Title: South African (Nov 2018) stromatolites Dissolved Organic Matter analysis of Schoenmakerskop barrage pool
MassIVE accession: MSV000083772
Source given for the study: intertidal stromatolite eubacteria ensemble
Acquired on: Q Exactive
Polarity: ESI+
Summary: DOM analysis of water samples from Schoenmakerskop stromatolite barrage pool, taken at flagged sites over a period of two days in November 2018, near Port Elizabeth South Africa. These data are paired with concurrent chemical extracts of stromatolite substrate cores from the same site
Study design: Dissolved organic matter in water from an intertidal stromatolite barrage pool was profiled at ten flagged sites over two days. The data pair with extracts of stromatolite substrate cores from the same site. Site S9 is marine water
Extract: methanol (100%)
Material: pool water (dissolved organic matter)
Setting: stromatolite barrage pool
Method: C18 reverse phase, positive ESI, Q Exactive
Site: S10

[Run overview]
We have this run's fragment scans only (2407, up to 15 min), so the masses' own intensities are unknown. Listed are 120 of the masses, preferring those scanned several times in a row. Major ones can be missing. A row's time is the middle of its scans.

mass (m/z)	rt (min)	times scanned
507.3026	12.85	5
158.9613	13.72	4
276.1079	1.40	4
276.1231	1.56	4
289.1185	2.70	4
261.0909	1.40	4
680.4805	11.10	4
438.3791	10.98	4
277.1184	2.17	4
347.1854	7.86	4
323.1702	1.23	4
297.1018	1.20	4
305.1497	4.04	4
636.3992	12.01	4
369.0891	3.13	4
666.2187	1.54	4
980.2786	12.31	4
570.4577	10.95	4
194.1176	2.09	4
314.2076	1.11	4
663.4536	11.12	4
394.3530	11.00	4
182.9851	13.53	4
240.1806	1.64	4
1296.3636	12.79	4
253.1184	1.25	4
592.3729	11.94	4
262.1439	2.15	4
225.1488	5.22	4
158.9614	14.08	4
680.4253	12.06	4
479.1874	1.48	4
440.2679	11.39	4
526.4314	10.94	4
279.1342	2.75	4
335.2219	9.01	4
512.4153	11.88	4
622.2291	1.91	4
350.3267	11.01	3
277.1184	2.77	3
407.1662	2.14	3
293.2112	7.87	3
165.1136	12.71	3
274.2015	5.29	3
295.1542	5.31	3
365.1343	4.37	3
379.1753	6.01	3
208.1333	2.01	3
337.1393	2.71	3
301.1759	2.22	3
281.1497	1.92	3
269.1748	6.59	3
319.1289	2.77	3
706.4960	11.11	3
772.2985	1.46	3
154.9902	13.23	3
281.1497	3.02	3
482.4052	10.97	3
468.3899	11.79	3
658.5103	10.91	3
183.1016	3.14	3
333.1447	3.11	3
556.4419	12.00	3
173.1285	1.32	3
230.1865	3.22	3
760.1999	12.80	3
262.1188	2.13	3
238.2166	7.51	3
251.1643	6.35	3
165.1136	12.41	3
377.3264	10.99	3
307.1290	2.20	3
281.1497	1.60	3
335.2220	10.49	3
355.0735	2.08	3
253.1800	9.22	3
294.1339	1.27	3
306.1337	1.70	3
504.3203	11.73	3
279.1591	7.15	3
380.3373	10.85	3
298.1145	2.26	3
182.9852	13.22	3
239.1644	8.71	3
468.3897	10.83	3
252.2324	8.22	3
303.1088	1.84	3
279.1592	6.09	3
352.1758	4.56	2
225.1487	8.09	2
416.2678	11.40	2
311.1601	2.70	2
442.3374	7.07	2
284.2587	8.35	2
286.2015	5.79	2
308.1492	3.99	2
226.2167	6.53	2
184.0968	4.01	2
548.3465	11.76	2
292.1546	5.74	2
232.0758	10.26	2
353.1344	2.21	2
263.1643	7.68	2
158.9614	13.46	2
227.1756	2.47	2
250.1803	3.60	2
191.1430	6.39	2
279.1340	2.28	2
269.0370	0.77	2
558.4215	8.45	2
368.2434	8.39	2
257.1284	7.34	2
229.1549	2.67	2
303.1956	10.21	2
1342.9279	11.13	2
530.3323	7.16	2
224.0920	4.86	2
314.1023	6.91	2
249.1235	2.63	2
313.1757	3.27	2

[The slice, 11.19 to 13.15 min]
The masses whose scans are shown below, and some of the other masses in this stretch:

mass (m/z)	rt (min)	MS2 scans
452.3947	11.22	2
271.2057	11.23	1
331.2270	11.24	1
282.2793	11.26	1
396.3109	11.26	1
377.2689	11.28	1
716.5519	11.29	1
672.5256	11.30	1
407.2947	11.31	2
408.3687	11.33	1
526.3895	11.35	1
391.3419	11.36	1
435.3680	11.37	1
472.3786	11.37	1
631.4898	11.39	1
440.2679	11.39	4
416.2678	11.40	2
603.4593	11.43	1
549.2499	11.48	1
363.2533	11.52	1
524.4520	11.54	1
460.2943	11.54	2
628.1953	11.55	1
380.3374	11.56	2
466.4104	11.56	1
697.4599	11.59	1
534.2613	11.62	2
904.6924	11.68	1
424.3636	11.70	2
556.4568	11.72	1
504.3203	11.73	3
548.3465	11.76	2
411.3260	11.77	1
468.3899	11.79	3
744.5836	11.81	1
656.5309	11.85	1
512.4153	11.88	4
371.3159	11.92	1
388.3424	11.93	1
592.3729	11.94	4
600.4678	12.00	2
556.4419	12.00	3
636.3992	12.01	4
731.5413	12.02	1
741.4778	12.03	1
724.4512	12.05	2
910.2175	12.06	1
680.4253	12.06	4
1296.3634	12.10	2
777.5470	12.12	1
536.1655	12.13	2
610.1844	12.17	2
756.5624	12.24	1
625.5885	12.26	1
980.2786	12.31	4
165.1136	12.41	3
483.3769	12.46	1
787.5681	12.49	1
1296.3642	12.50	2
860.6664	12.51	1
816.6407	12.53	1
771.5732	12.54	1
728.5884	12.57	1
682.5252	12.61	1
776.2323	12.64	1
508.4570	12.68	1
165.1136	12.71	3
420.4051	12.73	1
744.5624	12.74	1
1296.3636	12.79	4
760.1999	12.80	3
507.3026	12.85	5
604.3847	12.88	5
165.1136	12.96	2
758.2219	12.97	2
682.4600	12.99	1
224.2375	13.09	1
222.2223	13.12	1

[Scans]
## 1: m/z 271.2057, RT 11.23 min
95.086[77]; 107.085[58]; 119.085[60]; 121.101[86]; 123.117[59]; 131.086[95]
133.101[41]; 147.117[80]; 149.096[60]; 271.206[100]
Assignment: Composition C19H27O+; not identified further. Estimated probability 1.00.
Peak assignments:
  95.086: C7H11+ (loss of C12H16O)
  107.085: C8H11+ (loss of C11H16O)
  119.085: C9H11+ (loss of C10H16O)
  123.117: C9H15+ (loss of C10H12O)
  131.086: C10H11+ (loss of C9H16O)
  133.101: C10H13+ (loss of C9H14O)
  147.117: C11H15+ (loss of C8H12O)
  149.096: C10H13O+ (loss of C9H14)
  271.206: C19H27O+ precursor

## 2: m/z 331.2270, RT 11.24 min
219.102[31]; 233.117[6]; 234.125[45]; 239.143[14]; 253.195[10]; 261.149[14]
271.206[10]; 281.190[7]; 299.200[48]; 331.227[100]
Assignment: Composition C21H31O3+; not identified further. Estimated probability 1.00.
Peak assignments:
  219.102: C13H15O3+ (loss of C8H16)
  233.117: C14H17O3+ (loss of C7H14)
  234.125: C14H18O3+•
  253.195: C19H25+ (loss of C2H6O3)
  261.149: C16H21O3+ (loss of C5H10)
  271.206: C19H27O+ (loss of C2H4O2)
  281.190: C20H25O+
  299.200: C20H27O2+ (loss of CH4O)
  331.227: C21H31O3+ precursor

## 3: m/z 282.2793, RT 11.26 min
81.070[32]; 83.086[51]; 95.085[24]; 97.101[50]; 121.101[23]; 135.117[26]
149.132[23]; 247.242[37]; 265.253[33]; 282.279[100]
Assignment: C18H35NO, [M+H]+: FA 18:1 amide or an isomer (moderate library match). (fatty acid amide).
Peak assignments:
  81.070: C6H9+
  83.086: C6H11+ (loss of C12H25NO)
  95.085: C7H11+ (loss of C11H25NO)
  97.101: C7H13+ (loss of C11H23NO)
  135.117: C10H15+
  149.132: C11H17+
  247.242: C18H31+ (loss of H2O + NH3)
  265.253: C18H33O+ (loss of NH3)
  282.279: C18H36NO+ precursor

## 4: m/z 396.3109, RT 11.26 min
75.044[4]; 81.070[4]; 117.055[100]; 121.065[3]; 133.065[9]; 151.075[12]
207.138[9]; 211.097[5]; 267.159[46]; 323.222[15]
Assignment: Composition C23H42NO4+; not identified further. Estimated probability 0.98. Class: Benzene and substituted derivatives.
Peak assignments:
  75.044: C3H7O2+
  117.055: C5H9O3+
  133.065: C9H9O+
  151.075: C9H11O2+
  207.138: C13H19O2+ (loss of C10H23NO2)
  211.097: C11H15O4+ (loss of C12H27N)
  267.159: C15H23O4+ (loss of C8H19N)
  323.222: C19H31O4+ (loss of C4H11N)

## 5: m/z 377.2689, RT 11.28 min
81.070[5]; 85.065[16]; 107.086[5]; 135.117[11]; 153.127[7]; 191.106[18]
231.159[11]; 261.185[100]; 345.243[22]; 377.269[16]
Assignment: Composition C23H37O4+; not identified further. Estimated probability 0.99.
Peak assignments:
  81.070: C6H9+
  85.065: C5H9O+
  107.086: C8H11+
  135.117: C10H15+
  153.127: C10H17O+
  191.106: C12H15O2+ (loss of C11H22O2)
  231.159: C12H23O4+ (loss of C11H14)
  261.185: C17H25O2+ (loss of C6H12O2)
  345.243: C22H33O3+ (loss of CH4O)
  377.269: C23H37O4+ precursor

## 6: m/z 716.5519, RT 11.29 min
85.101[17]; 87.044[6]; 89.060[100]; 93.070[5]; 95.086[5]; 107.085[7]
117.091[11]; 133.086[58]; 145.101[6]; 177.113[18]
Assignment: Tentatively CCCCCCCCCCCCCCOCCOCCOCCOCCOCCOCCOCCOCCOCCOCCOCCO or a related isomer (C36H74O12, [M+NH4]+). Estimated probability 0.61. Class: Organooxygen compounds. This scan alone may not settle the call.
Peak assignments:
  85.101: C6H13+
  87.044: C4H7O2+
  89.060: C4H9O2+
  93.070: C7H9+
  95.086: C7H11+
  107.085: C8H11+
  117.091: C6H13O2+
  133.086: C6H13O3+
  145.101: C11H13+
  177.113: C8H17O4+

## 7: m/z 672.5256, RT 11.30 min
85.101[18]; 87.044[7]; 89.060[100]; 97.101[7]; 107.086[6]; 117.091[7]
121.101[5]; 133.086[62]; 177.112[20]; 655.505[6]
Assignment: C34H74NO11+; most likely C34H70O11 as [M+NH4]+. No structure assigned. Estimated probability 0.97. Class: Organooxygen compounds.
Peak assignments:
  85.101: C6H13+
  87.044: C4H7O2+
  89.060: C4H9O2+
  97.101: C7H13+
  107.086: C8H11+
  117.091: C6H13O2+
  133.086: C6H13O3+
  177.112: C8H17O4+
Ranked candidates for C34H70O11 [M+NH4]+:
  CCCCCCCCCCCCCCOCCOCCOCCOCCOCCOCCOCCOCCOCCOCCO 0.50
  other 0.50

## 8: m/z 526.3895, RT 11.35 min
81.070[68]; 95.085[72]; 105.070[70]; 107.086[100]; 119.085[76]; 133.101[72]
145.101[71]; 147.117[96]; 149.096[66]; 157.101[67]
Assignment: Composition C33H52NO4+; not identified further. Estimated probability 0.99.
Peak assignments:
  81.070: C6H9+
  95.085: C7H11+
  105.070: C8H9+
  107.086: C8H11+
  119.085: C9H11+
  133.101: C10H13+
  145.101: C11H13+
  147.117: C11H15+
  149.096: C10H13O+
  157.101: C12H13+

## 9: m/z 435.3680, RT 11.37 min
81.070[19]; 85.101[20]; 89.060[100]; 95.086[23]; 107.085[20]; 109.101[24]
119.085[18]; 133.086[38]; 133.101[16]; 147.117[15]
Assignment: Ion formula probably C24H51O6+. This ion alone may not settle the call. Estimated probability 0.82.
Peak assignments:
  81.070: C6H9+
  85.101: C6H13+
  95.086: C7H11+
  107.085: C8H11+
  109.101: C8H13+
  119.085: C9H11+
  133.101: C10H13+
  147.117: C11H15+

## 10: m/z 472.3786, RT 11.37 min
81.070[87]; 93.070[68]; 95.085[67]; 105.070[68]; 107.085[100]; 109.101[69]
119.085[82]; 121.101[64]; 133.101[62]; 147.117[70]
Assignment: Composition C30H50NO3+; not identified further. Estimated probability 1.00.
Peak assignments:
  81.070: C6H9+
  93.070: C7H9+
  95.085: C7H11+
  105.070: C8H9+
  107.085: C8H11+
  109.101: C8H13+
  119.085: C9H11+
  133.101: C10H13+
  147.117: C11H15+

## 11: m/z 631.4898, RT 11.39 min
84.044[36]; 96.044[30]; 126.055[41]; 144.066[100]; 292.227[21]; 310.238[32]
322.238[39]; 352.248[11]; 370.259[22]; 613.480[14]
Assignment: C34H67N2O8+; most likely C34H66N2O8 as [M+H]+. No structure assigned. Estimated probability 0.84.
Peak assignments:
  84.044: C4H6NO+
  96.044: C5H6NO+
  126.055: C6H8NO2+
  144.066: C6H10NO3+
  292.227: C18H30NO2+
  310.238: C18H32NO3+
  322.238: C19H32NO3+
  370.259: C20H36NO5+
  613.480: C34H65N2O7+ (loss of H2O)
Ranked candidates for C34H66N2O8 [M+H]+:
  CCCCCCCCCCCC(O)CC(=O)NC(C=O)C(NC(=O)CC(O)CCCCCCCCCCC)C(O)C(O)CO 0.15
  CCCCCCCCCCCC(O)CC(=O)NC1C(O)OC(CO)C(O)C1NC(=O)CC(O)CCCCCCCCCCC (in silico) 0.06
  other 0.79

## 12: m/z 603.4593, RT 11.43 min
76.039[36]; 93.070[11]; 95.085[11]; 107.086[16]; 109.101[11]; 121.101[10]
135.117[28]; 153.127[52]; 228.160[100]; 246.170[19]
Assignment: Ion formula probably C32H63N2O8+. This ion alone may not settle the call. Estimated probability 0.55.
Peak assignments:
  76.039: C2H6NO2+
  93.070: C7H9+
  95.085: C7H11+
  107.086: C8H11+
  109.101: C8H13+
  135.117: C10H15+
  153.127: C10H17O+
  228.160: C12H22NO3+
  246.170: C12H24NO4+

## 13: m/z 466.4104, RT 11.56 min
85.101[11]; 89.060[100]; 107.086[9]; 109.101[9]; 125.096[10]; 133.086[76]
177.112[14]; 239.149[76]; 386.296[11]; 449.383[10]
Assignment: C25H56NO6+; most likely C25H52O6 as [M+NH4]+. No structure assigned. Estimated probability 0.93. Class: Organooxygen compounds.
Peak assignments:
  85.101: C6H13+
  107.086: C8H11+
  109.101: C8H13+
  125.096: C8H13O+
  239.149: C10H23O6+
  449.383: C25H53O6+ (loss of NH3)
Ranked candidates for C25H52O6 [M+NH4]+:
  CCCCCCCCCCCCCCCOCCOCCOCCOCCOCCO 0.53
  other 0.47

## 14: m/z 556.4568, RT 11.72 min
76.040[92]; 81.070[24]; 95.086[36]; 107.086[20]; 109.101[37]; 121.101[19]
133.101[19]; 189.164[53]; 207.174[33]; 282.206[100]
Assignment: Composition C32H62NO6+; not identified further. Estimated probability 0.98. Class: Carboxylic acids and derivatives.
Peak assignments:
  76.040: C2H6NO2+
  81.070: C6H9+
  95.086: C7H11+
  107.086: C8H11+
  109.101: C8H13+
  133.101: C10H13+
  189.164: C14H21+
  207.174: C14H23O+
  282.206: C16H28NO3+

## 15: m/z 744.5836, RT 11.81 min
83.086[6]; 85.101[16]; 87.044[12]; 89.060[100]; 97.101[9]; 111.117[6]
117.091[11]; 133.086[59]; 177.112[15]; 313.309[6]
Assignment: Tentatively CCCCCCCCCCCCCCCCOCCOCCOCCOCCOCCOCCOCCOCCOCCOCCOCCO or a related isomer (C38H78O12, [M+NH4]+). Estimated probability 0.61. Class: Organooxygen compounds.
Peak assignments:
  83.086: C6H11+
  85.101: C6H13+
  87.044: C4H7O2+
  89.060: C4H9O2+
  97.101: C7H13+
  111.117: C8H15+
  117.091: C6H13O2+
  133.086: C6H13O3+
  177.112: C8H17O4+

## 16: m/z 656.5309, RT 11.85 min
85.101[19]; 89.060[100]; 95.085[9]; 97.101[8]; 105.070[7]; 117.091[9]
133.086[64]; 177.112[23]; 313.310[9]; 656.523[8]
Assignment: Tentatively CCCCCCCCCCCCCCCCOCCOCCOCCOCCOCCOCCOCCOCCOCCO or a related isomer (C34H70O10, [M+NH4]+). Estimated probability 0.64. Class: Organooxygen compounds.
Peak assignments:
  85.101: C6H13+
  95.085: C7H11+
  97.101: C7H13+
  105.070: C8H9+
  117.091: C6H13O2+
  313.310: C20H41O2+
  656.523: C34H74NO10+ precursor

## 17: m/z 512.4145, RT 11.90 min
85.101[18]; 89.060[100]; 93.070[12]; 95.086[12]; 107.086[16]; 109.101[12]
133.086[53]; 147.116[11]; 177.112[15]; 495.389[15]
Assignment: C26H58NO8+; most likely C26H54O8 as [M+NH4]+. No structure assigned. Estimated probability 0.90. Class: Organooxygen compounds.
Peak assignments:
  85.101: C6H13+
  89.060: C4H9O2+
  93.070: C7H9+
  95.086: C7H11+
  107.086: C8H11+
  109.101: C8H13+
  133.086: C6H13O3+
  147.116: C11H15+
  177.112: C8H17O4+
  495.389: C26H55O8+ (loss of NH3)

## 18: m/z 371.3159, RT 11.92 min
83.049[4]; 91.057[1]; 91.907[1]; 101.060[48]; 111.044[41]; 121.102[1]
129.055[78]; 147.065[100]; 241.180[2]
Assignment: [M+H]+, C22H42O4, C(C)C(CCCC)COC(=O)CCCCC(=O)OCC(CC)CCCC, Di(2-ethylhexyl) adipate [level 2]. Belongs to Lipids and lipid-like molecules / Fatty Acyls.
Peak assignments:
  101.060: C5H9O2+
  111.044: C6H7O2+
  129.055: C6H9O3+
  147.065: C6H11O4+
  241.180: C14H25O3+ (piece *C(=O)CCCCC(=O)OCC(CC)CCCC)

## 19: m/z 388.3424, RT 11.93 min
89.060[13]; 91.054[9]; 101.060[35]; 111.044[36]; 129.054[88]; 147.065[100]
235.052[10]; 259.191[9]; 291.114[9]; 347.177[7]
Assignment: Appears at about the same time as scan 18, and together they fit one molecule, C22H42O4, as [M+H]+ there and [M+NH4]+ here. Best structure, with high confidence: Di(2-ethylhexyl) adipate, CCCCC(CC)COC(=O)CCCCC(=O)OCC(CC)CCCC (C22H42O4, [M+NH4]+). Estimated probability 0.90. Class: Fatty Acyls.
Peak assignments:
  91.054: C7H7+
  101.060: C5H9O2+
  111.044: C6H7O2+
  129.054: C6H9O3+
  147.065: C6H11O4+
  259.191: C14H27O4+ (piece *OC(=O)CCCCC(=O)OCC(CC)CCCC)
Ranked candidates for C22H42O4 [M+NH4]+:
  Di(2-ethylhexyl) adipate, CCCCC(CC)COC(=O)CCCCC(=O)OCC(CC)CCCC 0.90
  other 0.10

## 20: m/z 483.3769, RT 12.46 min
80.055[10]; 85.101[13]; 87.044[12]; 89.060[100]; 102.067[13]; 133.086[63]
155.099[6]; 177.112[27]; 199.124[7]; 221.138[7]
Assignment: By mass alone: 133.086 C6H13O3+, 89.060 C4H9O2+, 87.044 C4H7O2+, 85.101 C6H13+.

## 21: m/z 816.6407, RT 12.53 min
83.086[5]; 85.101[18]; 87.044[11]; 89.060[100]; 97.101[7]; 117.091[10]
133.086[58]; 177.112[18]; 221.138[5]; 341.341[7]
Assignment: C42H90NO13+; most likely C42H86O13 as [M+NH4]+. No structure assigned. Estimated probability 0.96. Class: Organooxygen compounds.
Peak assignments:
  83.086: C6H11+
  85.101: C6H13+
  87.044: C4H7O2+
  89.060: C4H9O2+
  97.101: C7H13+
  117.091: C6H13O2+
  133.086: C6H13O3+
  177.112: C8H17O4+
  221.138: C10H21O5+
  341.341: C22H45O2+

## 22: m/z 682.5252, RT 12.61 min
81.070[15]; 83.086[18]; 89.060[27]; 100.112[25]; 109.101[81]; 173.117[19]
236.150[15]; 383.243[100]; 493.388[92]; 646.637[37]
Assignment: Composition C39H72NO8+; not identified further. Estimated probability 0.99. Class: Glycerolipids.
Peak assignments:
  81.070: C6H9+
  83.086: C6H11+
  109.101: C8H13+
  173.117: C9H17O3+
  236.150: C10H22NO5+
  383.243: C21H35O6+
  493.388: C30H53O5+ (loss of C9H19NO3)

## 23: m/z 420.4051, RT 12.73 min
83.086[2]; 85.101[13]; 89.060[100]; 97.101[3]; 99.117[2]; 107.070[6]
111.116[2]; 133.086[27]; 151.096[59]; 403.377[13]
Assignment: C24H54NO4+; most likely C24H50O4 as [M+NH4]+. No structure assigned. Estimated probability 0.97. Class: Organooxygen compounds.
Peak assignments:
  85.101: C6H13+
  107.070: C4H11O3+
  151.096: C6H15O4+
  403.377: C24H51O4+ (loss of NH3)
Ranked candidates for C24H50O4 [M+NH4]+:
  2-[2-(2-octadecoxyethoxy)ethoxy]ethanol, CCCCCCCCCCCCCCCCCCOCCOCCOCCO 0.46
  CC(C)CCCCCCCCCCCCCCCOCCOCCOCCO (in silico) 0.06
  other 0.48

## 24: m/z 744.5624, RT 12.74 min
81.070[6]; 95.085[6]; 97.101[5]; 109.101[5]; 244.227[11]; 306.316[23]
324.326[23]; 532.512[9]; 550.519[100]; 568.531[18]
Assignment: C41H78NO10+; most likely C41H77NO10 as [M+H]+. No structure assigned. Estimated probability 0.94. Class: Sphingolipids.
Peak assignments:
  81.070: C6H9+
  95.085: C7H11+
  97.101: C7H13+
  109.101: C8H13+
  244.227: C14H30NO2+
  306.316: C21H40N+
  324.326: C21H42NO+
  550.519: C35H68NO3+ (loss of C6H10O7)
  568.531: C35H70NO4+ (loss of C6H8O6)
Ranked candidates for C41H77NO10 [M+H]+:
  CCCCCCCCCCCCC(O)C(=O)NC(COC1OC(C(=O)O)C(O)C(O)C1O)C(O)CCCCCCCCCC1CC1CCCCCC 0.50
  other 0.50

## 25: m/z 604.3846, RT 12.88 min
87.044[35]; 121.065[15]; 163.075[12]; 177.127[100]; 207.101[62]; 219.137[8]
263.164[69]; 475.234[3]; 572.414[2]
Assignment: Composition C34H54NO8+; not identified further. Estimated probability 0.98. Class: Benzene and substituted derivatives.
Peak assignments:
  87.044: C4H7O2+
  121.065: C8H9O+
  163.075: C10H11O2+
  177.127: C12H17O+
  207.101: C12H15O3+
  219.137: C14H19O2+
  263.164: C16H23O3+

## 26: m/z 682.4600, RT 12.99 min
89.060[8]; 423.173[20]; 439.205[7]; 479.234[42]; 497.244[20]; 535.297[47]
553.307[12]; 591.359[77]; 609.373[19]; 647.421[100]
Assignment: Mass differences fit H2O + NH3 to 647.421. By mass alone: 89.060 C4H9O2+.

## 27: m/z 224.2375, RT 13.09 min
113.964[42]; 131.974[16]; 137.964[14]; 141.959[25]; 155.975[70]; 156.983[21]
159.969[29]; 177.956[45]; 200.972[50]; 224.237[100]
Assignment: Reads as inorganic or metal-containing ion. This scan alone may not settle the call. Estimated probability 0.78.

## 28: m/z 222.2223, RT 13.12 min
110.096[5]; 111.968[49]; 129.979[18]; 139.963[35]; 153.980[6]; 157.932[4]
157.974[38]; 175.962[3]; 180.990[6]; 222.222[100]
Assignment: By mass alone: 110.096 C7H12N+.

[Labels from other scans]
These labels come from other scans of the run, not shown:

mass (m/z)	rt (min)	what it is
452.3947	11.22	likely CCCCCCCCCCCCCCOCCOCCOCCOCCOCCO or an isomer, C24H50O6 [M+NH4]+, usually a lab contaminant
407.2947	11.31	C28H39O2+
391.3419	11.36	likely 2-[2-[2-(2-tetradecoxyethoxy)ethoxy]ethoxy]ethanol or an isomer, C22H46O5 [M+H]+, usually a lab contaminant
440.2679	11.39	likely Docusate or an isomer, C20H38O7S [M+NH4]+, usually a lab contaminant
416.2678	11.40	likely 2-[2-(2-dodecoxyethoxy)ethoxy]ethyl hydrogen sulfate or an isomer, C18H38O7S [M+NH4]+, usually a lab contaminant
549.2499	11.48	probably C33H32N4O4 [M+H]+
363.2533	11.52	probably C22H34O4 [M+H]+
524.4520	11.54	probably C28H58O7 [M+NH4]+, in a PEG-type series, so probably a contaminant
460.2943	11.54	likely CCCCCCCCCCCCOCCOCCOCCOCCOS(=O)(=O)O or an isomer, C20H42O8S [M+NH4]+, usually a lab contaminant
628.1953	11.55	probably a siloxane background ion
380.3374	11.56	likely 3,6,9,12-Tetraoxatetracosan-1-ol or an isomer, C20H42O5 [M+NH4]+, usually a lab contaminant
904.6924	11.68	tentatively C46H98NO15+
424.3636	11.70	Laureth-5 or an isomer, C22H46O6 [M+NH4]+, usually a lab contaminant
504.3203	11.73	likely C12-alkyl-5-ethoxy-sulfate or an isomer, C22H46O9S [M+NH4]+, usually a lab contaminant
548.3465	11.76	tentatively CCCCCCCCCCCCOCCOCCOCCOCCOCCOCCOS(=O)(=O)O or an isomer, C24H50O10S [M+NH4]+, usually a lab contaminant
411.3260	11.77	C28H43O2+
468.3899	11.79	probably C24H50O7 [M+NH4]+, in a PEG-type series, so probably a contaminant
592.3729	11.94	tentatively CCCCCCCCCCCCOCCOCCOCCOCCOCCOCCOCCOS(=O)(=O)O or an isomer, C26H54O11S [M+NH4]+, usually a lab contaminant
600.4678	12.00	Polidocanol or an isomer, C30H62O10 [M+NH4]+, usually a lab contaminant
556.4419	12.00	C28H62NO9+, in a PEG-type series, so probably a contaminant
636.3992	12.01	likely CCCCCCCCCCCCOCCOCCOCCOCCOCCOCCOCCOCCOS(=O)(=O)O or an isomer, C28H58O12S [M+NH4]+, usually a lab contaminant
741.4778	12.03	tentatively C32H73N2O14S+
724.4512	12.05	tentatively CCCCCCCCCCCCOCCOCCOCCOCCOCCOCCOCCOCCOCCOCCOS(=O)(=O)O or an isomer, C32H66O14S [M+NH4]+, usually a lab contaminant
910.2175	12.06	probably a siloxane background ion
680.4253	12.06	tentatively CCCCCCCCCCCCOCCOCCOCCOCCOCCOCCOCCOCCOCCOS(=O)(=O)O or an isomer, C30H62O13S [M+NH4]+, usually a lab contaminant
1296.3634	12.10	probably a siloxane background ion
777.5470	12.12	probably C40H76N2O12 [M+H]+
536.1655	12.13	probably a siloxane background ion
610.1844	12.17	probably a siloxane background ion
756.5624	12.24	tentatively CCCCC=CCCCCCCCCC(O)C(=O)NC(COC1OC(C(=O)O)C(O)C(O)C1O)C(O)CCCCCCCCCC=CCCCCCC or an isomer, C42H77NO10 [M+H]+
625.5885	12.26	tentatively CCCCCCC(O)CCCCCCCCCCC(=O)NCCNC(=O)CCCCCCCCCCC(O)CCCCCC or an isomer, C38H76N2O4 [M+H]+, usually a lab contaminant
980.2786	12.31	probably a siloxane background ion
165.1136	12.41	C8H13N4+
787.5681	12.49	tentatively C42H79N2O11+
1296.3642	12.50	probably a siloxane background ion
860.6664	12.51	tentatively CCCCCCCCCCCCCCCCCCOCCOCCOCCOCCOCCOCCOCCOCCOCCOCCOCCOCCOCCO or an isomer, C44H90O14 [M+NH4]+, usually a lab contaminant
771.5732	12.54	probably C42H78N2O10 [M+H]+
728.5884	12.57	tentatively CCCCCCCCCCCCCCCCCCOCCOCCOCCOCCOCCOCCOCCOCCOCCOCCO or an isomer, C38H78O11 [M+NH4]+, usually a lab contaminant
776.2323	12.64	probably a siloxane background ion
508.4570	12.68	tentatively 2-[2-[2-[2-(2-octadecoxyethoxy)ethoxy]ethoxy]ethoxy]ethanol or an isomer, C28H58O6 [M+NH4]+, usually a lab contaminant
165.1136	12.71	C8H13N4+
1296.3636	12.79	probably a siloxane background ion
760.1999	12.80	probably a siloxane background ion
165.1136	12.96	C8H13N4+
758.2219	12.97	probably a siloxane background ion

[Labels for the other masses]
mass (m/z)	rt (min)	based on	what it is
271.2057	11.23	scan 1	C19H27O+
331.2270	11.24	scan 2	C21H31O3+
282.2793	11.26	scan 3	tentatively FA 18:1 amide or an isomer, C18H35NO [M+H]+, usually a lab contaminant
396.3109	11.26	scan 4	C23H42NO4+
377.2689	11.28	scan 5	C23H37O4+
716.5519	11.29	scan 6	tentatively CCCCCCCCCCCCCCOCCOCCOCCOCCOCCOCCOCCOCCOCCOCCOCCO or an isomer, C36H74O12 [M+NH4]+, usually a lab contaminant
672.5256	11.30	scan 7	probably C34H70O11 [M+NH4]+, in a PEG-type series, so probably a contaminant
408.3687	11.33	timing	probably [M+NH4]+ of the molecule that gives 391.3419 (C22H46O5), usually a lab contaminant
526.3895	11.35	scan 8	C33H52NO4+
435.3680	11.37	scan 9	tentatively C24H51O6+
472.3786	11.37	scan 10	C30H50NO3+
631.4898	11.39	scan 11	probably C34H66N2O8 [M+H]+
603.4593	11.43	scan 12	tentatively C32H63N2O8+
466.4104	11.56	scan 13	probably C25H52O6 [M+NH4]+, in a PEG-type series, so probably a contaminant
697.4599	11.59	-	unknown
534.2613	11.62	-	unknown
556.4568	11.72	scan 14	C32H62NO6+
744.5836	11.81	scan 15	tentatively CCCCCCCCCCCCCCCCOCCOCCOCCOCCOCCOCCOCCOCCOCCOCCOCCO or an isomer, C38H78O12 [M+NH4]+, usually a lab contaminant
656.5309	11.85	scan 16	tentatively CCCCCCCCCCCCCCCCOCCOCCOCCOCCOCCOCCOCCOCCOCCO or an isomer, C34H70O10 [M+NH4]+, usually a lab contaminant
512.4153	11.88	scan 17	probably C26H54O8 [M+NH4]+, in a PEG-type series, so probably a contaminant
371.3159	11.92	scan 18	putatively Di(2-ethylhexyl) adipate, C22H42O4 [M+H]+, usually a lab contaminant
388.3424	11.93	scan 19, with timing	probably [M+NH4]+ of the molecule that gives 371.3159 (putatively Di(2-ethylhexyl) adipate), usually a lab contaminant
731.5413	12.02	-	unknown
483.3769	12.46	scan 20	unknown
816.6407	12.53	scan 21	probably C42H86O13 [M+NH4]+, in a PEG-type series, so probably a contaminant
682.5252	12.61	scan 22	C39H72NO8+
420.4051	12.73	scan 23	probably C24H50O4 [M+NH4]+, in a PEG-type series, so probably a contaminant
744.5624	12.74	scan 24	probably C41H77NO10 [M+H]+
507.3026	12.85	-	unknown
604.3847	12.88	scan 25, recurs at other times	C34H54NO8+ (perhaps background, or a peak's tail)
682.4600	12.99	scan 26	unknown
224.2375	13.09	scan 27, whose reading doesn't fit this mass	unknown
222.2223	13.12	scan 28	unknown

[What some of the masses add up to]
- At 11.36 min, 2 masses probably come from one molecule, likely 2-[2-[2-(2-tetradecoxyethoxy)ethoxy]ethoxy]ethanol or an isomer (C22H46O5), usually a lab contaminant: 391.3419 [M+H]+ and 408.3687 [M+NH4]+.
- At 11.92 min, 2 masses probably come from one molecule, putatively Di(2-ethylhexyl) adipate (C22H42O4), usually a lab contaminant: 371.3159 [M+H]+ and 388.3424 [M+NH4]+.